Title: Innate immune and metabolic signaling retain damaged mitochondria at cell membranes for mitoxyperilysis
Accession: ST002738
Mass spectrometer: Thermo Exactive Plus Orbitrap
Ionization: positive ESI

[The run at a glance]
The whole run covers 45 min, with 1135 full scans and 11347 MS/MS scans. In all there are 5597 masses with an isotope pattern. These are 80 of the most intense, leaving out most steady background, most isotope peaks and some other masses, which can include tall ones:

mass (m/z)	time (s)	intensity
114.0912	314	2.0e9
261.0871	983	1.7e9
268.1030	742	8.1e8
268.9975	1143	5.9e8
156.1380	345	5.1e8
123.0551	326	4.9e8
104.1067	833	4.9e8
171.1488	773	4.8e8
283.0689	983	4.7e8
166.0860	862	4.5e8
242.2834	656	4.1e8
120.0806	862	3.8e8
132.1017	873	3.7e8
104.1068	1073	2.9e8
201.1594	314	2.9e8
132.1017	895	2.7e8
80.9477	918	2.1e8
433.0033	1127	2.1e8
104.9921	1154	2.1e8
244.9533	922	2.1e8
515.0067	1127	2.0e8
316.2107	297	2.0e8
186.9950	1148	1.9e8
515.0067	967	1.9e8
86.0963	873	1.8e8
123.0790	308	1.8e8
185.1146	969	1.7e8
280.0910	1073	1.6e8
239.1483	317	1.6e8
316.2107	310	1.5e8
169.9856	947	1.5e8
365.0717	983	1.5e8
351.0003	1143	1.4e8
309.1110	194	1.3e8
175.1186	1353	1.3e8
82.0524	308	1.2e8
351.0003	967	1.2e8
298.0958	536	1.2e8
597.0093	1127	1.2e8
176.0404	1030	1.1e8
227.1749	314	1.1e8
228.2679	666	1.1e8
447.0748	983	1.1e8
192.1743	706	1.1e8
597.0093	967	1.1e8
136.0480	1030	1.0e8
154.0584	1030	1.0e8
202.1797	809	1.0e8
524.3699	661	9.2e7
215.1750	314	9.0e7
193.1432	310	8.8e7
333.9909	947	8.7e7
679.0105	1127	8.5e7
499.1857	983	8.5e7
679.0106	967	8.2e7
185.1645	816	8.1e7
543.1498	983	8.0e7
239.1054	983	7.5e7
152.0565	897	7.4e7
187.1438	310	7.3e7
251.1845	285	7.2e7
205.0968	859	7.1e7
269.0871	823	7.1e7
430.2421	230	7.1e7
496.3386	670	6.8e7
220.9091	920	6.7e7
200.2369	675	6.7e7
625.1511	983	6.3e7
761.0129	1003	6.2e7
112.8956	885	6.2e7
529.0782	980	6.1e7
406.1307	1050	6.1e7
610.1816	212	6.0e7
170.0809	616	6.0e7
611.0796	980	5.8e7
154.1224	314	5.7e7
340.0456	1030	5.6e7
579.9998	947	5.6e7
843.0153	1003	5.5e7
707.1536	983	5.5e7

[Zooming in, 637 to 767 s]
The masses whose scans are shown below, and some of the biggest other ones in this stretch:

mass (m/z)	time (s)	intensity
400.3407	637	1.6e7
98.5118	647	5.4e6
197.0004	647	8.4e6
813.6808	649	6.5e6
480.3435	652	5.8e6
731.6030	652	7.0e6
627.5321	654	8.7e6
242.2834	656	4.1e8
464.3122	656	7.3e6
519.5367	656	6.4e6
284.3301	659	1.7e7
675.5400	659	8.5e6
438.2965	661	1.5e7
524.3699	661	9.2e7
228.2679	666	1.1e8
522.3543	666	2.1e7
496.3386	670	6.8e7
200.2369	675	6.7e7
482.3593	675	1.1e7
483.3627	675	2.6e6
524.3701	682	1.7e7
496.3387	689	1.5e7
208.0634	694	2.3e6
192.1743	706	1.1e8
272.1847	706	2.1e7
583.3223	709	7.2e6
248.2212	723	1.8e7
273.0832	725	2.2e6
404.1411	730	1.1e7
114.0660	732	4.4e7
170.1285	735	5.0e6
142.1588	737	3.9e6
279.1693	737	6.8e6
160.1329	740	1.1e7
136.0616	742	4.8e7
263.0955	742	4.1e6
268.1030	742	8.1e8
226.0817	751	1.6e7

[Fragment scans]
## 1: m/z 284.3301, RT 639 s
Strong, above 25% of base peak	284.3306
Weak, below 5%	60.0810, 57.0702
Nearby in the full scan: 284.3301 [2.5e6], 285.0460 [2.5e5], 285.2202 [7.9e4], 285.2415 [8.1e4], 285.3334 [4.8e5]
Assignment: Likely formula C19H42N ([M]+, ion C19H42N+). Likely class: Organonitrogen compounds.
Assigned peaks:
- 57.0702 C4H9+
- 60.0810 C3H10N+
- 284.3306 C19H42N+ precursor
Chance of each structure for C19H42N [M]+:
- cetrimonium, CCCCCCCCCCCCCCCC[N+](C)(C)C (17%)
- something else (83%)

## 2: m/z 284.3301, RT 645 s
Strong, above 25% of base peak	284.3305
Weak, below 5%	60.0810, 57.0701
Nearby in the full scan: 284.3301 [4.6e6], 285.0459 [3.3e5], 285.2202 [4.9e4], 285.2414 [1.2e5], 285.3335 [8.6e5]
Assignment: Likely formula C19H42N ([M]+, ion C19H42N+). Likely class: Organonitrogen compounds.
Assigned peaks:
- 57.0701 C4H9+
- 60.0810 C3H10N+
- 284.3305 C19H42N+ precursor
Chance of each structure for C19H42N [M]+:
- cetrimonium, CCCCCCCCCCCCCCCC[N+](C)(C)C (17%)
- something else (83%)

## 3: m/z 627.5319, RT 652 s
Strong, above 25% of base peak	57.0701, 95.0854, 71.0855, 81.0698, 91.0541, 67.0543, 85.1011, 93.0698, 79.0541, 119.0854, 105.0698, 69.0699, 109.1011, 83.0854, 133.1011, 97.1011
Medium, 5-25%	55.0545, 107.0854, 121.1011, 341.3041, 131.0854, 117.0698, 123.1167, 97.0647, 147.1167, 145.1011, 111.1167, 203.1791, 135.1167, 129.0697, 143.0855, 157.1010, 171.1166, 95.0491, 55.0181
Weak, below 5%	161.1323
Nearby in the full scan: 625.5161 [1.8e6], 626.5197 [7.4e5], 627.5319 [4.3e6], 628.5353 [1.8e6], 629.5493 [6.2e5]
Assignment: Tentative composition C41H71O4+.
Assigned peaks:
- 55.0181 C3H3O+
- 55.0545 C4H7+
- 57.0701 C4H9+
- 67.0543 C5H7+
- 69.0699 C5H9+
- 71.0855 C5H11+
- 79.0541 C6H7+
- 81.0698 C6H9+
- 83.0854 C6H11+
- 85.1011 C6H13+
- 91.0541 C7H7+
- 93.0698 C7H9+
- 95.0491 C6H7O+
- 95.0854 C7H11+
- 97.0647 C6H9O+
- 97.1011 C7H13+
- 105.0698 C8H9+
- 107.0854 C8H11+
- 109.1011 C8H13+
- 111.1167 C8H15+
- 117.0698 C9H9+
- 119.0854 C9H11+
- 121.1011 C9H13+
- 123.1167 C9H15+
- 129.0697 C10H9+
- 131.0854 C10H11+
- 133.1011 C10H13+
- 135.1167 C10H15+
- 143.0855 C11H11+
- 145.1011 C11H13+
- 147.1167 C11H15+
- 157.1010 C12H13+
- 161.1323 C12H17+
- 171.1166 C13H15+
- 203.1791 C15H23+
- 341.3041 C21H41O3+

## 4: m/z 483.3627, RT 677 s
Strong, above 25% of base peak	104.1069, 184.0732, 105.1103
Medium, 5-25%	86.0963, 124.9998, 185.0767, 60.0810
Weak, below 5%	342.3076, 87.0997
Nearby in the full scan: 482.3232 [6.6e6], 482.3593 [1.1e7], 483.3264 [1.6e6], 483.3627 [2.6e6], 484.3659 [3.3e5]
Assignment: Tentatively the lipid LPC O-16:0 (C24H52NO6P, [M+H]+). What was isolated is the M+1 isotope of that ion.

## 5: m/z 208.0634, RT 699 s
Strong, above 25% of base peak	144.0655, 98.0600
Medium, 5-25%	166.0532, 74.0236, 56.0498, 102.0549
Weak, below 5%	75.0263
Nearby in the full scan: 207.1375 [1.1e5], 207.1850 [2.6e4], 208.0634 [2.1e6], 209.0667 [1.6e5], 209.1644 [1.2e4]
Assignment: Tentatively N-Acetylmethionine sulfoxide, CC(=O)NC(CCS(C)=O)C(=O)O (C7H13NO4S, [M+H]+). Likely class: Carboxylic acids and derivatives.
Assigned peaks:
- 56.0498 C3H6N+ (C4H8O4S lost)
- 74.0236 C2H4NO2+ (C5H10O2S lost)
- 98.0600 C5H8NO+ (C2H6O3S lost)
- 102.0549 C4H8NO2+ (C3H6O2S lost)
- 144.0655 C6H10NO3+ (CH4OS lost)
- 166.0532 C5H12NO3S+ (C2H2O lost)
Chance of each structure for C7H13NO4S [M+H]+:
- N-Acetylmethionine sulfoxide, CC(=O)NC(CCS(C)=O)C(=O)O (56%)
- something else (44%)

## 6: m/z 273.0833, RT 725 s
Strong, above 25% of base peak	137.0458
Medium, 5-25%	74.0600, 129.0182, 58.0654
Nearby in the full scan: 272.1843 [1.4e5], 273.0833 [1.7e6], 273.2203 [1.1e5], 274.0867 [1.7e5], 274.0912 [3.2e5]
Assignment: Possibly a dimer of the ion at 137.0458. Fragments with one fitting formula: 137.0458 C5H5N4O+, 129.0182 C5H5O4+, 74.0600 C3H8NO+, 58.0654 C3H8N+.

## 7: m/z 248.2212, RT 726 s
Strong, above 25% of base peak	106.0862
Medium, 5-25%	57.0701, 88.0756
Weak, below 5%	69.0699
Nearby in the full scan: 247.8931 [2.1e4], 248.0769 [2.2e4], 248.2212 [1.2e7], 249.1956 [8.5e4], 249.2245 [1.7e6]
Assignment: Ion formula C13H30NO3+; adduct and structure open. Likely class: Organonitrogen compounds.
Assigned peaks:
- 57.0701 C4H9+ (C9H21NO3 lost)
- 88.0756 C4H10NO+ (C9H20O2 lost)
- 106.0862 C4H12NO2+ (C9H18O lost)

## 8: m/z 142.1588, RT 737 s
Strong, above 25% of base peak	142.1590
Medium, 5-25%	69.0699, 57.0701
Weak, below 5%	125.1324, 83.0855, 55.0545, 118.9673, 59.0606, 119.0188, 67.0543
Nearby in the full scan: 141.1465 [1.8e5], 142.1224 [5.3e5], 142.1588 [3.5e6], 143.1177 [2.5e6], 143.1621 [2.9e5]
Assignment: Ion formula C9H20N+; adduct and structure open. Likely class: Organonitrogen compounds.
Assigned peaks:
- 55.0545 C4H7+ (C5H13N lost)
- 57.0701 C4H9+ (C5H11N lost)
- 69.0699 C5H9+ (C4H11N lost)
- 83.0855 C6H11+ (C3H9N lost)
- 125.1324 C9H17+ (NH3 lost)
- 142.1590 C9H20N+ precursor

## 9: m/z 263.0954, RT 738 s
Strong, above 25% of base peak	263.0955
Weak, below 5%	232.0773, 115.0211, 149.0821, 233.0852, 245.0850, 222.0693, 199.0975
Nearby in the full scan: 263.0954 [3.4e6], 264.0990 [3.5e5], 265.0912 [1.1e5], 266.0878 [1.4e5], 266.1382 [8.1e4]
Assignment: Thiochrome, CC1=C(CCO)SC2=Nc3nc(C)ncc3CN21; C12H14N4OS, [M+H]+. No standard was run. Likely class: Diazines.
Assigned peaks:
- 115.0211 C5H7OS+ (C7H8N4 lost)
- 149.0821 C7H9N4+ (C5H6OS lost)
- 199.0975 C11H11N4+ (CH4OS lost)
- 222.0693 C10H12N3OS+ (C2H3N lost)
- 232.0773 C11H12N4S+•
- 233.0852 C11H13N4S+ (CH2O lost)
- 245.0850 C12H13N4S+ (H2O lost)
- 263.0955 C12H15N4OS+ precursor
Chance of each structure for C12H14N4OS [M+H]+:
- Thiochrome, CC1=C(CCO)SC2=Nc3nc(C)ncc3CN21 (95%)
- something else (5%)

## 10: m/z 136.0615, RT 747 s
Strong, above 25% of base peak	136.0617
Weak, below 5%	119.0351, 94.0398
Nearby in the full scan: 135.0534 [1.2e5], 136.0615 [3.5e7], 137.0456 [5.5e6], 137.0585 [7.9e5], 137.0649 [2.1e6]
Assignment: Ion formula C5H6N5+; adduct and structure open.
Assigned peaks:
- 94.0398 C4H4N3+ (CH2N2 lost)
- 119.0351 C5H3N4+ (NH3 lost)
- 136.0617 C5H6N5+ precursor

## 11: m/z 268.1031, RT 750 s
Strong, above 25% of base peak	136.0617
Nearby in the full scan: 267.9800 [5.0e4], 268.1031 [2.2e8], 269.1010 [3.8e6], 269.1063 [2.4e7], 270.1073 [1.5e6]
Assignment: Adenosine, Nc1ncnc2c1ncn2C1OC(CO)C(O)C1O; C10H13N5O4, [M+H]+. No standard was run. Likely class: Purine nucleosides.
Assigned peaks:
- 136.0617 C5H6N5+ protonated adenine
Chance of each structure for C10H13N5O4 [M+H]+:
- Adenosine, Nc1ncnc2c1ncn2C1OC(CO)C(O)C1O (91%)
- something else (9%)

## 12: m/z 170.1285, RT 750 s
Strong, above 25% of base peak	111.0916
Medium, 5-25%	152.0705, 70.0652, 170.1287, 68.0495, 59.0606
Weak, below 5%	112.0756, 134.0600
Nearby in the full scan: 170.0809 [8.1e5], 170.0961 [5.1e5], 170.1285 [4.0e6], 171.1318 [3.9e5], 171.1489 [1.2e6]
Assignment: Ion formula C8H16N3O+; adduct and structure open.
Assigned peaks:
- 59.0606 C2H7N2+ (C6H9NO lost)
- 68.0495 C4H6N+ (C4H10N2O lost)
- 70.0652 C4H8N+ (C4H8N2O lost)
- 111.0916 C6H11N2+ (C2H5NO lost)
- 170.1287 C8H16N3O+ precursor

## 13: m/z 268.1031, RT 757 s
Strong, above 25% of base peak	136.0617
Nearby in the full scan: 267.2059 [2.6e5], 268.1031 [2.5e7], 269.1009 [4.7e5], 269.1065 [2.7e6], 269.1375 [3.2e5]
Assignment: Adenosine, Nc1ncnc2c1ncn2C1OC(CO)C(O)C1O; C10H13N5O4, [M+H]+. No standard was run. Likely class: Purine nucleosides.
Assigned peaks:
- 136.0617 C5H6N5+ protonated adenine
Chance of each structure for C10H13N5O4 [M+H]+:
- Adenosine, Nc1ncnc2c1ncn2C1OC(CO)C(O)C1O (91%)
- something else (9%)

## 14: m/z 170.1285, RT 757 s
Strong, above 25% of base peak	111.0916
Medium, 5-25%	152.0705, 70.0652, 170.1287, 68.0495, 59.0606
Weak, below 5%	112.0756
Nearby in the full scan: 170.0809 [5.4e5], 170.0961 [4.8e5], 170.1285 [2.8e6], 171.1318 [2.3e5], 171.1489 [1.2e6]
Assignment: Ion formula C8H16N3O+; adduct and structure open.
Assigned peaks:
- 59.0606 C2H7N2+ (C6H9NO lost)
- 68.0495 C4H6N+ (C4H10N2O lost)
- 70.0652 C4H8N+ (C4H8N2O lost)
- 111.0916 C6H11N2+ (C2H5NO lost)
- 170.1287 C8H16N3O+ precursor

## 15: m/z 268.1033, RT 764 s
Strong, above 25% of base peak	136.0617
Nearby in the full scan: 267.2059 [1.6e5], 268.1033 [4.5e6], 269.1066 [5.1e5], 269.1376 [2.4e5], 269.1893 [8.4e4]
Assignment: Adenosine, Nc1ncnc2c1ncn2C1OC(CO)C(O)C1O; C10H13N5O4, [M+H]+. No standard was run. Likely class: Purine nucleosides.
Assigned peaks:
- 136.0617 C5H6N5+ protonated adenine
Chance of each structure for C10H13N5O4 [M+H]+:
- Adenosine, Nc1ncnc2c1ncn2C1OC(CO)C(O)C1O (91%)
- something else (9%)

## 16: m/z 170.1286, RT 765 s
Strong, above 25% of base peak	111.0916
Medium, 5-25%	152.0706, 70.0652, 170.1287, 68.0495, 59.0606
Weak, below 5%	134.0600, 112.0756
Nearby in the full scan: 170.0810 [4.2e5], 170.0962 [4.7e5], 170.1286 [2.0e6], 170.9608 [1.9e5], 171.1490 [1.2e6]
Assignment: Ion formula C8H16N3O+; adduct and structure open.
Assigned peaks:
- 59.0606 C2H7N2+ (C6H9NO lost)
- 68.0495 C4H6N+ (C4H10N2O lost)
- 70.0652 C4H8N+ (C4H8N2O lost)
- 111.0916 C6H11N2+ (C2H5NO lost)
- 170.1287 C8H16N3O+ precursor

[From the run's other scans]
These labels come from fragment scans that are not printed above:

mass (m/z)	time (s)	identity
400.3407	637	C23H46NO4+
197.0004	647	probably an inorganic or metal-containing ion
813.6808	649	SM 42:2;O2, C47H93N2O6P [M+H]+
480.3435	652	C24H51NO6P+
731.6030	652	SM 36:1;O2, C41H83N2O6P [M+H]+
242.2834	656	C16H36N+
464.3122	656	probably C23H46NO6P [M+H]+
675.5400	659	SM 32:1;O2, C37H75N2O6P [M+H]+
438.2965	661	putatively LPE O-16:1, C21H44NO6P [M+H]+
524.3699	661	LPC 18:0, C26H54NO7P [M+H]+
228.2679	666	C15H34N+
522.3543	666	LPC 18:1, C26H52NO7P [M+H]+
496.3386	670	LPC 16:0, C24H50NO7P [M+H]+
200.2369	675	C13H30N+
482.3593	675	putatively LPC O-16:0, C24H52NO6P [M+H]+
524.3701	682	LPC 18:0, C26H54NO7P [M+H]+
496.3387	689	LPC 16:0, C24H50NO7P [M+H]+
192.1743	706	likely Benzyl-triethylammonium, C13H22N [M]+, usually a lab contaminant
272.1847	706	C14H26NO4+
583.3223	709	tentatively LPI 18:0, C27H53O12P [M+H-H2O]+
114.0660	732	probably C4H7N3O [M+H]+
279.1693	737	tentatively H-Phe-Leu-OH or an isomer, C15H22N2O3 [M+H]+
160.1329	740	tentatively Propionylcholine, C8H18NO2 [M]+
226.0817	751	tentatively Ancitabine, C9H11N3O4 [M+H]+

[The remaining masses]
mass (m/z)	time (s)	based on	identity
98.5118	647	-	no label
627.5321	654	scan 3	tentatively C41H71O4+
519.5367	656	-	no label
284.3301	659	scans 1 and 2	probably C19H42N [M]+
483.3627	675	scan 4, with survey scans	probably an isotope peak of 482.3593
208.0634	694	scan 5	tentatively N-Acetylmethionine sulfoxide, C7H13NO4S [M+H]+
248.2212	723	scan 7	C13H30NO3+
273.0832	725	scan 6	no label
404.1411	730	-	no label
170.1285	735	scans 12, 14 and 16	C8H16N3O+
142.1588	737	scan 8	C9H20N+
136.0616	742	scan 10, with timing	C5H6N5+, probably an in-source fragment of the molecule that gives 268.1030 (Adenosine)
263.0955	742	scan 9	Thiochrome, C12H14N4OS [M+H]+
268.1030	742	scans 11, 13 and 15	Adenosine, C10H13N5O4 [M+H]+

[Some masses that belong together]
- At 742 s, 2 masses probably come from one molecule, Adenosine (C10H13N5O4): 268.1030 [M+H]+ and 136.0616 fragment.